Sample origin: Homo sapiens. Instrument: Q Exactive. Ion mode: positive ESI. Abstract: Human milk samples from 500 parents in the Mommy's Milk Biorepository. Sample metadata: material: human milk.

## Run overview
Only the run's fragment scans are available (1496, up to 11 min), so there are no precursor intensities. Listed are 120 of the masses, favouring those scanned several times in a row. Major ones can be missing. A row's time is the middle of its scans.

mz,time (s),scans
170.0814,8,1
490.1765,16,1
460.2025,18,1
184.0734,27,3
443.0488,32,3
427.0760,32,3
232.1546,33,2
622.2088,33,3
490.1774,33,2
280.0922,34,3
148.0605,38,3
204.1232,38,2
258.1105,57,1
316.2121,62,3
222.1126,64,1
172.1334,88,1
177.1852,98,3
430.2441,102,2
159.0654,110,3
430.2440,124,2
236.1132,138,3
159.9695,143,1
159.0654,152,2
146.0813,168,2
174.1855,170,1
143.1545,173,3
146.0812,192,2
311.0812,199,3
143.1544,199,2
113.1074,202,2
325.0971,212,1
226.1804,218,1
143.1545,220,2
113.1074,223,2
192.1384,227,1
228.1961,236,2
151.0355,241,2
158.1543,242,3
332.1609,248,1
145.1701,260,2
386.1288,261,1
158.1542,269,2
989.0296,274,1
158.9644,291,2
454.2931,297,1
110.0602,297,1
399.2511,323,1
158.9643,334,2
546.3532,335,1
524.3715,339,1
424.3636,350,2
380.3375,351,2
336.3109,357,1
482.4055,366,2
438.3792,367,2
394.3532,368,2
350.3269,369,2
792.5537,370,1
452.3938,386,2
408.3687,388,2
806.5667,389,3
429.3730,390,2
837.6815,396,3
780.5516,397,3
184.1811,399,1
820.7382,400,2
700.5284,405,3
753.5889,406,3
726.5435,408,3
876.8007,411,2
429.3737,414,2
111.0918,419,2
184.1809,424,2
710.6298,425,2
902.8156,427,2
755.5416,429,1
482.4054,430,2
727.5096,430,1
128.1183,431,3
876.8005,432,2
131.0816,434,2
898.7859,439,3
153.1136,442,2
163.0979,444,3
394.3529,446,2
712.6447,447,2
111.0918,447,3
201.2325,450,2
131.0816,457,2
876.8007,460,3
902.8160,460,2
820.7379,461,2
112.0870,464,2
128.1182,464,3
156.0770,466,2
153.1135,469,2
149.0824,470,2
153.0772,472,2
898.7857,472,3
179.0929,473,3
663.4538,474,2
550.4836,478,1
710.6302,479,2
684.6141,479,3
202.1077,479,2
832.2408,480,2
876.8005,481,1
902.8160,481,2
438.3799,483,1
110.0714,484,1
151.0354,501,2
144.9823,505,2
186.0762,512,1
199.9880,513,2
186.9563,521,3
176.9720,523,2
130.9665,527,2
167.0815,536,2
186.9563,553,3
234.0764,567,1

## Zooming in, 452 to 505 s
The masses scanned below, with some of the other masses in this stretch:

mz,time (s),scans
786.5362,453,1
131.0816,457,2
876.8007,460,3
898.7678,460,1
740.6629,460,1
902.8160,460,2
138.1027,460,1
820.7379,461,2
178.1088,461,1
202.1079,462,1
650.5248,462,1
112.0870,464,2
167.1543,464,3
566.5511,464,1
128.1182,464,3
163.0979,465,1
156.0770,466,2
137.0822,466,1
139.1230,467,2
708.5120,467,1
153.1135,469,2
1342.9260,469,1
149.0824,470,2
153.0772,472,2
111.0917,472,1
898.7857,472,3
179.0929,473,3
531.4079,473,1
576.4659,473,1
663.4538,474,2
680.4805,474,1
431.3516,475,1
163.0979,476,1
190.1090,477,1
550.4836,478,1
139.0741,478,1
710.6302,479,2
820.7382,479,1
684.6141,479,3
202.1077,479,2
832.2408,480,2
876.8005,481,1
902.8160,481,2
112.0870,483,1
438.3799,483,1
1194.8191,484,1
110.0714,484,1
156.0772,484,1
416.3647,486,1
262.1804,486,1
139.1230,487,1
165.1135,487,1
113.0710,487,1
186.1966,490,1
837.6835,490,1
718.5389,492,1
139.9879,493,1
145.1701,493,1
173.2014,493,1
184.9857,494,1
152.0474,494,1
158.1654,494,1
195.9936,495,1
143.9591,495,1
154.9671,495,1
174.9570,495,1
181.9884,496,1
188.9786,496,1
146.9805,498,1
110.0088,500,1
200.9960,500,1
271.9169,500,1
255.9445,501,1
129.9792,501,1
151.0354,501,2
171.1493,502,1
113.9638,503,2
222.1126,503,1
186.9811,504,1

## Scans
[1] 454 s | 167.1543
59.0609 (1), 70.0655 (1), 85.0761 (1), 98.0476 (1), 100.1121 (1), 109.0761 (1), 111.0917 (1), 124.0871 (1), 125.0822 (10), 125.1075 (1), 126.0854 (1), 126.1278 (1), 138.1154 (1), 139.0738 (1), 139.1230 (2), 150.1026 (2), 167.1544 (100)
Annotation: Best ion formula, uncertain: C10H19N2+. This ion alone may not settle the call.

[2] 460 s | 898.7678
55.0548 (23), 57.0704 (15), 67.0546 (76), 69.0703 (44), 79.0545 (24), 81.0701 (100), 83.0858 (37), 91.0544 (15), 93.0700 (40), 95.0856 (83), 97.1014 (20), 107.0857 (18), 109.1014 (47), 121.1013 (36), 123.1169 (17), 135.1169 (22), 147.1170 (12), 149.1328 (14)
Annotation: Low-mass fragments fit 149.1328 C11H17+, 147.1170 C11H15+, 135.1169 C10H15+, 123.1169 C9H15+, 121.1013 C9H13+, 109.1014 C8H13+, 107.0857 C8H11+, 97.1014 C7H13+, 95.0856 C7H11+, 93.0700 C7H9+, 91.0544 C7H7+, 83.0858 C6H11+, 81.0701 C6H9+, 79.0545 C6H7+, 69.0703 C5H9+, 67.0546 C5H7+, 57.0704 C4H9+, 55.0548 C4H7+. Commonly read as 91.0544 (benzyl or tropylium), though other structures fit.

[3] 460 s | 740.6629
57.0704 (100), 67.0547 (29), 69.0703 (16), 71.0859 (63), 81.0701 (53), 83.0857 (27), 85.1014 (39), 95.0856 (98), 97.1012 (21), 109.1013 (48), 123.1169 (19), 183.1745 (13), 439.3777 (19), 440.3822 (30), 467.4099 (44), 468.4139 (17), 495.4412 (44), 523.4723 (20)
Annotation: Low-mass fragments fit 123.1169 C9H15+, 109.1013 C8H13+, 97.1012 C7H13+, 95.0856 C7H11+, 85.1014 C6H13+, 83.0857 C6H11+, 81.0701 C6H9+, 71.0859 C5H11+, 69.0703 C5H9+, 67.0547 C5H7+, 57.0704 C4H9+.

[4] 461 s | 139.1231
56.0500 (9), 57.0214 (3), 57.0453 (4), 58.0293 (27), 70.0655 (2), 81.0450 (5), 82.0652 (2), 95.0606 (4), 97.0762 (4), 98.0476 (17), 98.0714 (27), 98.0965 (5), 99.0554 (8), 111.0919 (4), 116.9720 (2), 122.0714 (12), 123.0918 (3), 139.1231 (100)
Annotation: Best ion formula, uncertain: C8H15N2+. This spectrum alone may not be enough to confirm it.

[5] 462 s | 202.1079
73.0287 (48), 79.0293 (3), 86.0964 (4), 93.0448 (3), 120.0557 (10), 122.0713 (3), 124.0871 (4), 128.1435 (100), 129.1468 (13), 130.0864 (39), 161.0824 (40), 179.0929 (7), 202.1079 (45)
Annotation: The ion is C9H16NO4+. A better scan would help confirm this.

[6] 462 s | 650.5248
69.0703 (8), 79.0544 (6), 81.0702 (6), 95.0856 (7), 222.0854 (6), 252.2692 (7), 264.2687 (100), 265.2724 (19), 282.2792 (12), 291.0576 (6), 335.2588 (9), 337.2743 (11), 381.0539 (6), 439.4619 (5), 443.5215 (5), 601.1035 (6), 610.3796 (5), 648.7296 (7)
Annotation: Low-mass fragments fit 95.0856 C7H11+, 81.0702 C6H9+, 79.0544 C6H7+, 69.0703 C5H9+.

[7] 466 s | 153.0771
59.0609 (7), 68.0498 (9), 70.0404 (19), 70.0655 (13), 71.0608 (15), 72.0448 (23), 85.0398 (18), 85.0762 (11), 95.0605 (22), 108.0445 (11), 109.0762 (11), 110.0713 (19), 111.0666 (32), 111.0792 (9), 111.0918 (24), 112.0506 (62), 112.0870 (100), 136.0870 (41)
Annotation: Best ion formula, uncertain: C6H9N4O+. Confidence 0.85.
Peaks:
  59.0609 C2H7N2+ (loss of C4H2N2O)
  68.0498 C4H6N+ (loss of C2H3N3O)
  70.0655 C4H8N+ (loss of C2HN3O)
  71.0608 C3H7N2+ (loss of C3H2N2O)
  72.0448 C3H6NO+ (loss of C3H3N3)
  85.0398 C3H5N2O+ (loss of C3H4N2)
  85.0762 C4H9N2+ (loss of C2N2O)
  95.0605 C5H7N2+ (loss of CH2N2O)
  110.0713 C5H8N3+ (loss of HNCO)
  111.0666 C4H7N4+ (loss of C2H2O)
  112.0506 C4H6N3O+ (loss of C2H3N)

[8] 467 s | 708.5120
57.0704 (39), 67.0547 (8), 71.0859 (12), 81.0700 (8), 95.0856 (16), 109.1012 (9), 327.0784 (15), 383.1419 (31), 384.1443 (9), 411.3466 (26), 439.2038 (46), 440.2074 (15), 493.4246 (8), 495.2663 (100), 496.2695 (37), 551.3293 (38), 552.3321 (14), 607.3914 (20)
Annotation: Low-mass fragments fit 109.1012 C8H13+, 95.0856 C7H11+, 81.0700 C6H9+, 71.0859 C5H11+, 67.0547 C5H7+, 57.0704 C4H9+. Ranked ion formulas (unconfirmed): C44H71NO4P+, score 0.08.

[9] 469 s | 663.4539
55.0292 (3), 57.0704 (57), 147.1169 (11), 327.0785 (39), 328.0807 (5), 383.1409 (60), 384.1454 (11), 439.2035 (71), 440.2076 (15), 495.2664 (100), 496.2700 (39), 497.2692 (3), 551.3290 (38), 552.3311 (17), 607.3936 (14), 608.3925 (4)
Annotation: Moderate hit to Tris(2,4-di-tert-butylphenyl)phosphate, CC(C)(C)c1ccc(OP(=O)(Oc2ccc(C(C)(C)C)cc2C(C)(C)C)Oc2ccc(C(C)(C)C)cc2C(C)(C)C)c(C(C)(C)C)c1; C42H63O4P as [M+H]+. The formula is firmer than the structure. Belongs to Organic acids and derivatives / Organic phosphoric acids and derivatives.
Peaks:
  327.0785 C18H16O4P+
  383.1409 C22H24O4P+
  439.2035 C26H32O4P+
  495.2664 C30H40O4P+
  551.3290 C34H48O4P+
  607.3936 C38H56O4P+ (loss of C4H8)

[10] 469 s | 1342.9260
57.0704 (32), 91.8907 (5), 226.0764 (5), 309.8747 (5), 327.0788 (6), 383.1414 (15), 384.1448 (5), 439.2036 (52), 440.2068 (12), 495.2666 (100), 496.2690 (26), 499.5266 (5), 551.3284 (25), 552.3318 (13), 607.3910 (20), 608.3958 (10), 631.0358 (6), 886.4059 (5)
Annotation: Comes out with scan 9, and the two masses fit one molecule, C42H63O4P, as [M+H]+ there and [2M+NH4]+ here. Likely Tris(2,4-di-tert-butylphenyl)phosphate, CC(C)(C)c1ccc(OP(=O)(Oc2ccc(C(C)(C)C)cc2C(C)(C)C)Oc2ccc(C(C)(C)C)cc2C(C)(C)C)c(C(C)(C)C)c1 (C42H63O4P, [2M+NH4]+). Confidence 0.77. Class: Organic phosphoric acids and derivatives. This ion alone may not settle the call.
Peaks:
  57.0704 C4H9+
  226.0764 C7H18NO3P2+
  327.0788 C18H16O4P+
  383.1414 C22H24O4P+
  439.2036 C26H32O4P+
  495.2666 C30H40O4P+

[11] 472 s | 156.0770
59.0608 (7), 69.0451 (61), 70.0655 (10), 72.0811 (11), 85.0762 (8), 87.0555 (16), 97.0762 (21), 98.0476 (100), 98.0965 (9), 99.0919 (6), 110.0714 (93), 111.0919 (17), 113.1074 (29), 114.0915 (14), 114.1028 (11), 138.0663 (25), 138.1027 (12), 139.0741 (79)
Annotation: Likely histidine, NC(Cc1c[nH]cn1)C(=O)O (C6H9N3O2, [M+H]+). Confidence 0.75.
Peaks:
  59.0608 C2H7N2+ (loss of C4H3NO2)
  69.0451 C3H5N2+ (loss of C3H5NO2)
  70.0655 C4H8N+ (loss of C2H2N2O2)
  72.0811 C4H10N+ (loss of C2N2O2)
  85.0762 C4H9N2+ (loss of C2HNO2)
  87.0555 C3H7N2O+ (loss of C3H3NO)
  97.0762 C5H9N2+ (loss of CHNO2)
  110.0714 C5H8N3+ histidine immonium
  138.0663 C6H8N3O+ (loss of H2O)
  139.0741 C6H9N3O+•
Chance of each structure for C6H9N3O2 [M+H]+:
  histidine, NC(Cc1c[nH]cn1)C(=O)O: 0.75
  other: 0.25

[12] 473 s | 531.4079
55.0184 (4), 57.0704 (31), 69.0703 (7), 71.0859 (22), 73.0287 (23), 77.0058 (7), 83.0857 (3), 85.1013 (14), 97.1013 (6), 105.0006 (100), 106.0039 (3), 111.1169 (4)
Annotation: [M+H]+ of C30H58O5S; probably CCCCCCCCCCCCOC(=O)CCSCCC(=O)OCCCCCCC(O)CCCCC or a near isomer. Confidence 0.87. Class: Carboxylic acids and derivatives.
Peaks:
  57.0704 C4H9+
  69.0703 C5H9+
  71.0859 C5H11+
  73.0287 C3H5O2+
  77.0058 C2H5OS+
  85.1013 C6H13+
  97.1013 C7H13+
  105.0006 C3H5O2S+

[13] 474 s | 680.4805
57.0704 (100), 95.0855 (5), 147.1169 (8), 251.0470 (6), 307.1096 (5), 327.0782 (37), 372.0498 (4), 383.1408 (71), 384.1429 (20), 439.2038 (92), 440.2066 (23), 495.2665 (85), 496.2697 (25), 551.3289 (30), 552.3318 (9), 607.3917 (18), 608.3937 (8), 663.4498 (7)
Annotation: Comes out with scan 9, and together they fit one molecule, C42H63O4P, as [M+H]+ there and [M+NH4]+ here. The ion is then C42H67NO4P+.
Peaks:
  57.0704 C4H9+
  95.0855 C7H11+
  147.1169 C11H15+
  251.0470 C12H12O4P+
  307.1096 C16H20O4P+
  327.0782 C18H16O4P+
  383.1408 C22H24O4P+
  439.2038 C26H32O4P+
  495.2665 C30H40O4P+
  551.3289 C34H48O4P+
  607.3917 C38H56O4P+ (loss of C4H11N)

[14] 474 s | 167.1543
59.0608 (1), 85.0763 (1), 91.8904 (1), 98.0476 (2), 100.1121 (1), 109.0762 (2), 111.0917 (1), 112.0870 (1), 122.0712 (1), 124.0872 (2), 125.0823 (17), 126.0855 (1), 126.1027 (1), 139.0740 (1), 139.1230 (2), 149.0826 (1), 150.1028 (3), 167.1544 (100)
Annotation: Best ion formula, uncertain: C10H19N2+. This ion alone may not settle the call.

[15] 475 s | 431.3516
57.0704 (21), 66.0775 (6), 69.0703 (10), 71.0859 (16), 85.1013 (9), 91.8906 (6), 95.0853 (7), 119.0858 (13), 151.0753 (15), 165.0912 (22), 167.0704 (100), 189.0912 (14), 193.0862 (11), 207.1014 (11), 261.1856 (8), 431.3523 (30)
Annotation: Best ion formula, uncertain: C28H47O3+. Confidence 0.68.
Peaks:
  57.0704 C4H9+
  69.0703 C5H9+
  71.0859 C5H11+
  85.1013 C6H13+
  95.0853 C7H11+
  119.0858 C9H11+
  151.0753 C9H11O2+
  165.0912 C10H13O2+
  167.0704 C9H11O3+
  189.0912 C12H13O2+
  193.0862 C11H13O3+
  207.1014 C12H15O3+
  261.1856 C17H25O2+
  431.3523 precursor
Chance of each structure for C28H46O3 [M+H]+:
  CC(=CCC1=C(O)C(C)=C(C)C(=O)C1=O)CCCC(C)CCCC(C)CCCC(C)C: 0.28
  CC1=C(C)C2=C(CCC(C)(CCCC(C)CCCC(C)CCCC(C)C)O2)C(=O)C1=O: 0.16
  COC1=C(CC=C(C)CCCC(C)CCCC(C)CCCC(C)C)C(=O)C(C)=CC1=O: 0.04
  other: 0.52

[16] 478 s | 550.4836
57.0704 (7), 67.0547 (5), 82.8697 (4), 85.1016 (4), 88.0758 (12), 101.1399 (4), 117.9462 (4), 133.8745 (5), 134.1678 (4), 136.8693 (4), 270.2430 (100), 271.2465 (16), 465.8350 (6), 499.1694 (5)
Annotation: Ranked ion formulas (unconfirmed): C34H64NO4+, score 0.85. Under C34H64NO4+: peaks explained: 270.2430 C16H32NO2+, 88.0758 C4H10NO+, 85.1016 C6H13+, 67.0547 C5H7+, 57.0704 C4H9+.

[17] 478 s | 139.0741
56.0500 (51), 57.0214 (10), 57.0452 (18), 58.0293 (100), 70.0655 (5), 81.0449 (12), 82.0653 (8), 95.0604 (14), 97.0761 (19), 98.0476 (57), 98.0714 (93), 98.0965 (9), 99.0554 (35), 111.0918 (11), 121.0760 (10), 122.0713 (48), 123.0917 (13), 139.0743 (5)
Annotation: Low-mass fragments fit 122.0713 C6H8N3+, 99.0554 C4H7N2O+, 98.0714 C4H8N3+, 97.0761 C5H9N2+, 95.0604 C5H7N2+, 82.0653 C5H8N+, 81.0449 C4H5N2+.

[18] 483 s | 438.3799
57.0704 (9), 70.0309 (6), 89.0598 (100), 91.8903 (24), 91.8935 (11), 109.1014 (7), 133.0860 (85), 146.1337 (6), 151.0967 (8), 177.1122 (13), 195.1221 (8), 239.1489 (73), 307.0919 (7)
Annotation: Likely formula C23H48O6 ([M+NH4]+, ion C23H52NO6+). Confidence 0.88. Class: Organooxygen compounds.
Peaks:
  57.0704 C4H9+
  109.1014 C8H13+
  151.0967 C6H15O4+
  195.1221 C8H19O5+
  239.1489 C10H23O6+
Chance of each structure for C23H48O6 [M+NH4]+:
  2-[2-[2-[2-(2-tridecoxyethoxy)ethoxy]ethoxy]ethoxy]ethanol, CCCCCCCCCCCCCOCCOCCOCCOCCOCCO: 0.13
  CCCCCCCCCCCC(C)OCCOCCOCCOCCOCCO (in silico): 0.08
  CCCCCCCC(CCCCC)OCCOCCOCCOCCOCCO: 0.03
  other: 0.76

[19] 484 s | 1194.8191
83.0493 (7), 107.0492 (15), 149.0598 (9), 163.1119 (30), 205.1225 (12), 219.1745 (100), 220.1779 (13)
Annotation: Tentatively Antioxidant 1010, CC(C)(C)c1cc(CCC(=O)OCC(COC(=O)CCc2cc(C(C)(C)C)c(O)c(C(C)(C)C)c2)(COC(=O)CCc2cc(C(C)(C)C)c(O)c(C(C)(C)C)c2)COC(=O)CCc2cc(C(C)(C)C)c(O)c(C(C)(C)C)c2)cc(C(C)(C)C)c1O or a related isomer (C73H108O12, [M+NH4]+). Confidence 0.68.
Peaks:
  83.0493 C5H7O+
  107.0492 C7H7O+
  149.0598 C9H9O2+
  163.1119 C11H15O+
  205.1225 C13H17O2+
  219.1745 C15H23O+
Chance of each structure for C73H108O12 [M+NH4]+:
  Antioxidant 1010, CC(C)(C)c1cc(CCC(=O)OCC(COC(=O)CCc2cc(C(C)(C)C)c(O)c(C(C)(C)C)c2)(COC(=O)CCc2cc(C(C)(C)C)c(O)c(C(C)(C)C)c2)COC(=O)CCc2cc(C(C)(C)C)c(O)c(C(C)(C)C)c2)cc(C(C)(C)C)c1O: 0.46
  other: 0.54

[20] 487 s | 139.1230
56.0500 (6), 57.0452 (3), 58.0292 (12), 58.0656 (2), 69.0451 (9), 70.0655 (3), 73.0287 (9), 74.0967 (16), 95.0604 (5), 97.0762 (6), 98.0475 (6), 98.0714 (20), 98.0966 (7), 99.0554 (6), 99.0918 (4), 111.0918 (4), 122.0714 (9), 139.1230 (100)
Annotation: Best ion formula, uncertain: C8H15N2+. A better scan would help confirm this.

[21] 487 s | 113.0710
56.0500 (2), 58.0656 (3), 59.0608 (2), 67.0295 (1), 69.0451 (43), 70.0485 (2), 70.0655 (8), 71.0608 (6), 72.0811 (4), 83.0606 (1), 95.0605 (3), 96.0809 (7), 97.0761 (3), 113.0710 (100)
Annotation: Likely formula C5H8N2O ([M+H]+, ion C5H9N2O+). Confidence 0.85.
Peaks:
  56.0500 C3H6N+ (loss of C2H3NO)
  58.0656 C3H8N+ (loss of C2HNO)
  59.0608 C2H7N2+ (loss of C3H2O)
  69.0451 C3H5N2+ (loss of C2H4O)
  70.0655 C4H8N+ (loss of HNCO)
  71.0608 C3H7N2+ (loss of C2H2O)
  95.0605 C5H7N2+ (loss of H2O)
  113.0710 precursor
Chance of each structure for C5H8N2O [M+H]+:
  OCCn1ccnc1: 0.28
  other: 0.72

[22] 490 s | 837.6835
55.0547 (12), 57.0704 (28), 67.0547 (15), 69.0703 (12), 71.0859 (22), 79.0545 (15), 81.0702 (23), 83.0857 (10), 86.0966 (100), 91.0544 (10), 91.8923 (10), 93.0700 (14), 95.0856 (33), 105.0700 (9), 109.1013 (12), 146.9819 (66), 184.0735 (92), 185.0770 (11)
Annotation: Low-mass fragments fit 109.1013 C8H13+, 105.0700 C8H9+, 95.0856 C7H11+, 93.0700 C7H9+, 91.0544 C7H7+, 86.0966 C5H12N+, 83.0857 C6H11+, 81.0702 C6H9+, 79.0545 C6H7+, 71.0859 C5H11+, 69.0703 C5H9+, 67.0547 C5H7+, 57.0704 C4H9+, 55.0547 C4H7+.

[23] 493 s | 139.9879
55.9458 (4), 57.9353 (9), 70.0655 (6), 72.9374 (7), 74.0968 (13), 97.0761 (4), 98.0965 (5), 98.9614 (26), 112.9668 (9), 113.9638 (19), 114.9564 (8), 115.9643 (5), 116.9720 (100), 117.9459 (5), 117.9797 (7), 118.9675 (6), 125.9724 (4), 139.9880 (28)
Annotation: Reads as inorganic or metal-containing ion. Confidence 0.80.

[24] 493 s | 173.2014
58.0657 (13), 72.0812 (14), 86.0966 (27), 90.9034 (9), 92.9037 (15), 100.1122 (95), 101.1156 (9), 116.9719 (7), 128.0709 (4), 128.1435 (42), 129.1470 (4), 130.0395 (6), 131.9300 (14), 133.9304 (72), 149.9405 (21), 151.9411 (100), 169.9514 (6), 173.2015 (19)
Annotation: Likely formula C10H24N2 ([M+H]+, ion C10H25N2+). Some main peaks are unassigned, so the spectrum may be mixed.

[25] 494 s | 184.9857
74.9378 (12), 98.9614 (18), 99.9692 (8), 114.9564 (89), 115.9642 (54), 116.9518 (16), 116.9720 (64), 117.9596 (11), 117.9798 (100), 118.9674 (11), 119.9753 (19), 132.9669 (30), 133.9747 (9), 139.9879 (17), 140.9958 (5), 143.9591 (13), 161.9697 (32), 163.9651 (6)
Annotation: Reads as inorganic or metal-containing ion. Confidence 0.80.

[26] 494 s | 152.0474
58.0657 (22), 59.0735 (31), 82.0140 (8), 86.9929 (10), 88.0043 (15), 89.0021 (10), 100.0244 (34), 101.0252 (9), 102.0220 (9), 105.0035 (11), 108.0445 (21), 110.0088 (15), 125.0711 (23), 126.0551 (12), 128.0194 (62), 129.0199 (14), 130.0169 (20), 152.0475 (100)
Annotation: Best ion formula, uncertain: C6H11KNO+. This ion alone may not settle the call. Some main peaks are unassigned, so the spectrum may be mixed.

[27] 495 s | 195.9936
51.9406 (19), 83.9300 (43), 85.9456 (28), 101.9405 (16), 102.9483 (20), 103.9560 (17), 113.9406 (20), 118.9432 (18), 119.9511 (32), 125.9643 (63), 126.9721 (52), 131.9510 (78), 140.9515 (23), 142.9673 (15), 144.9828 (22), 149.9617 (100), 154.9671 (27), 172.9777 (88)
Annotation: Reads as inorganic or metal-containing ion. Confidence 0.80.

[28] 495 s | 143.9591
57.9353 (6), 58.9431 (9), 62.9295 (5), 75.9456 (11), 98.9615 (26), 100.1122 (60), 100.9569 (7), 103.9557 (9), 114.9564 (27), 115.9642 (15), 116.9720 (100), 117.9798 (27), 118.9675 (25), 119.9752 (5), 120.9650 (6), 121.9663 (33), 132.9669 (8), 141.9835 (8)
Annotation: Reads as inorganic or metal-containing ion. Confidence 0.80.

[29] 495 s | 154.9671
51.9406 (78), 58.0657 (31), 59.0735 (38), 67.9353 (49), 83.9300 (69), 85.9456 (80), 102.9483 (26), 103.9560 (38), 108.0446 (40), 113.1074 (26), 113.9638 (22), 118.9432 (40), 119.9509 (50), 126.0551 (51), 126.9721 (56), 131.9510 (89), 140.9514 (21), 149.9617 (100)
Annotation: Reads as inorganic or metal-containing ion. Confidence 0.80.

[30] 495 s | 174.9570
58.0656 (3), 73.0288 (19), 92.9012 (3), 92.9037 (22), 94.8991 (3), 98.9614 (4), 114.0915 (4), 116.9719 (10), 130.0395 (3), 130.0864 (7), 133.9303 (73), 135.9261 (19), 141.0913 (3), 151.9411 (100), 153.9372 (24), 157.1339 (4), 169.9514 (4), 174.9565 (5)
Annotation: Reads as inorganic or metal-containing ion. Confidence 0.80.

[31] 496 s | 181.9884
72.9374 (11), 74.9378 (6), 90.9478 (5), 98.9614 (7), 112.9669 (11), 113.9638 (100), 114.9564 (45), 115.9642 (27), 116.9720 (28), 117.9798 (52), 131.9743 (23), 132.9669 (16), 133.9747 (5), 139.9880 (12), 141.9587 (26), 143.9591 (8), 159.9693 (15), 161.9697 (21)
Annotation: Reads as inorganic or metal-containing ion. Confidence 0.80.

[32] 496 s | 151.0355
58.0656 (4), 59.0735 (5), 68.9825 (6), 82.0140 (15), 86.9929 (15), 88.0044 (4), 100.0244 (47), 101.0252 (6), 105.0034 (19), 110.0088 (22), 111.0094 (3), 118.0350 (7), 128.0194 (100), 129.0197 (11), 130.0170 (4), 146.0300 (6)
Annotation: Reads as magnesium adduct ion (MgC5H7N2O2+). Confidence 0.79.

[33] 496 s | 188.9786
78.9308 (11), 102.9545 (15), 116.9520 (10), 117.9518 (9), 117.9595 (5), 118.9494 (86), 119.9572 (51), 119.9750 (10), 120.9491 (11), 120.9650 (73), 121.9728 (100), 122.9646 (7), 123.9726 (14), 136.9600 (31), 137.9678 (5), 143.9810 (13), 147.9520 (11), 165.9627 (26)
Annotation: Reads as inorganic or metal-containing ion. Confidence 0.80.

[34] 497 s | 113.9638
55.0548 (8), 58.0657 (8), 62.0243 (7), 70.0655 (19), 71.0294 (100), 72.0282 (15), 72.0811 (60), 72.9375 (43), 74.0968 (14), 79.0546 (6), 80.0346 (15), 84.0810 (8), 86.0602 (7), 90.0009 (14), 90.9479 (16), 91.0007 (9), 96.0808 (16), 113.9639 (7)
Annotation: Unassigned.

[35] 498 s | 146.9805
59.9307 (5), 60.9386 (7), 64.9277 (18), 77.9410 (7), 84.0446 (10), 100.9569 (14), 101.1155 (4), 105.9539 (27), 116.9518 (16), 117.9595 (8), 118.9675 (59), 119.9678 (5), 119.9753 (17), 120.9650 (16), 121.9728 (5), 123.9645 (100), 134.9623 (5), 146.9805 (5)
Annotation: Reads as inorganic or metal-containing ion. Confidence 0.80.

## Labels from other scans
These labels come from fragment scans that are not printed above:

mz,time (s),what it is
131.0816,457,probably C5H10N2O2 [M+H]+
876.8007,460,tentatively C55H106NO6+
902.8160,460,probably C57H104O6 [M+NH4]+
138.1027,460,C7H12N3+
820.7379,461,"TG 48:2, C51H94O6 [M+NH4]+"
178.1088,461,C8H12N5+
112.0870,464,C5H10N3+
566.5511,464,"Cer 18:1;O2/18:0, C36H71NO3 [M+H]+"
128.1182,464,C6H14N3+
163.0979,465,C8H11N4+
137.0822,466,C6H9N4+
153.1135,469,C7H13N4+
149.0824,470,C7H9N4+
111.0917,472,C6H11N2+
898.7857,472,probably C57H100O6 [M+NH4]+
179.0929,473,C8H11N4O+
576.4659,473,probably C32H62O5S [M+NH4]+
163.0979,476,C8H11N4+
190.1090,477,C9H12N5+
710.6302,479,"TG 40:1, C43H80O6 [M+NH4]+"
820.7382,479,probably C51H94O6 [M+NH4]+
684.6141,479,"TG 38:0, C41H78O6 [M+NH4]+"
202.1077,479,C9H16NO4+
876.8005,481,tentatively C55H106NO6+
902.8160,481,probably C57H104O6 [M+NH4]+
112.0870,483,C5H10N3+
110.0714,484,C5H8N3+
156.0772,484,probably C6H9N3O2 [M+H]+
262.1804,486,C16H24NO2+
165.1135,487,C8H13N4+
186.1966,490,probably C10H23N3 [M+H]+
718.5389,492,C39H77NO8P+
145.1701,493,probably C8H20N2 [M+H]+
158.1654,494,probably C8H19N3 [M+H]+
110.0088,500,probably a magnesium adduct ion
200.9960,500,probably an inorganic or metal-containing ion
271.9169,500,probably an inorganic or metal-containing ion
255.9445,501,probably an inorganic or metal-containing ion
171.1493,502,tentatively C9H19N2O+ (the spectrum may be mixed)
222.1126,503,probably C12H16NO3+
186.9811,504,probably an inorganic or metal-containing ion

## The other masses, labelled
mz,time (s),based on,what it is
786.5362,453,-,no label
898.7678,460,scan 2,no label
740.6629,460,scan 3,no label
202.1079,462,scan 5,probably C9H16NO4+
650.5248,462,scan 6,no label
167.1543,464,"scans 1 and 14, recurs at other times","tentatively C10H19N2+ (perhaps background, or a peak's tail)"
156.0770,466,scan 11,"likely histidine, C6H9N3O2 [M+H]+"
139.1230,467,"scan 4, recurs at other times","tentatively C8H15N2+ (perhaps background, or a peak's tail)"
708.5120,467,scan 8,no label
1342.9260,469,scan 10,"likely Tris(2,4-di-tert-butylphenyl)phosphate, C42H63O4P [2M+NH4]+, usually a lab contaminant"
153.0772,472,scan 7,tentatively C6H9N4O+
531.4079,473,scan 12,"likely CCCCCCCCCCCCOC(=O)CCSCCC(=O)OCCCCCCC(O)CCCCC or an isomer, C30H58O5S [M+H]+, usually a lab contaminant"
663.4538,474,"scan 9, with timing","probably [M+H]+ of the molecule that gives 1342.9260 (likely Tris(2,4-di-tert-butylphenyl)phosphate), usually a lab contaminant"
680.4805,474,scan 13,probably C42H63O4P [M+NH4]+
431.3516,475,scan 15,tentatively C28H47O3+
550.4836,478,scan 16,no label
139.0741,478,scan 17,no label
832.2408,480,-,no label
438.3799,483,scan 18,probably C23H48O6 [M+NH4]+
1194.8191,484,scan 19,"tentatively Antioxidant 1010 or an isomer, C73H108O12 [M+NH4]+, usually a lab contaminant"
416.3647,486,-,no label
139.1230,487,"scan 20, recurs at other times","tentatively C8H15N2+ (perhaps background, or a peak's tail)"
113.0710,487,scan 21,probably C5H8N2O [M+H]+
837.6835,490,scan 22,no label
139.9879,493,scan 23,probably an inorganic or metal-containing ion
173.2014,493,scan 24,probably C10H24N2 [M+H]+ (the spectrum may be mixed)
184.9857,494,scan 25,probably an inorganic or metal-containing ion
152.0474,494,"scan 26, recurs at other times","tentatively C6H11KNO+ (the spectrum may be mixed) (perhaps background, or a peak's tail)"
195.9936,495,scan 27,probably an inorganic or metal-containing ion
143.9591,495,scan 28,probably an inorganic or metal-containing ion
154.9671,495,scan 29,probably an inorganic or metal-containing ion
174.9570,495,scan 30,probably an inorganic or metal-containing ion
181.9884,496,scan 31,probably an inorganic or metal-containing ion
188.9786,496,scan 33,probably an inorganic or metal-containing ion
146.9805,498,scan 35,probably an inorganic or metal-containing ion
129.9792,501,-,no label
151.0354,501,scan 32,probably a magnesium adduct ion
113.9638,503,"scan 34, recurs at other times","no label (perhaps background, or a peak's tail)"

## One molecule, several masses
- At 469 s, 2 masses probably come from one molecule, likely Tris(2,4-di-tert-butylphenyl)phosphate (C42H63O4P), usually a lab contaminant: 1342.9260 [2M+NH4]+ and 663.4538 [M+H]+.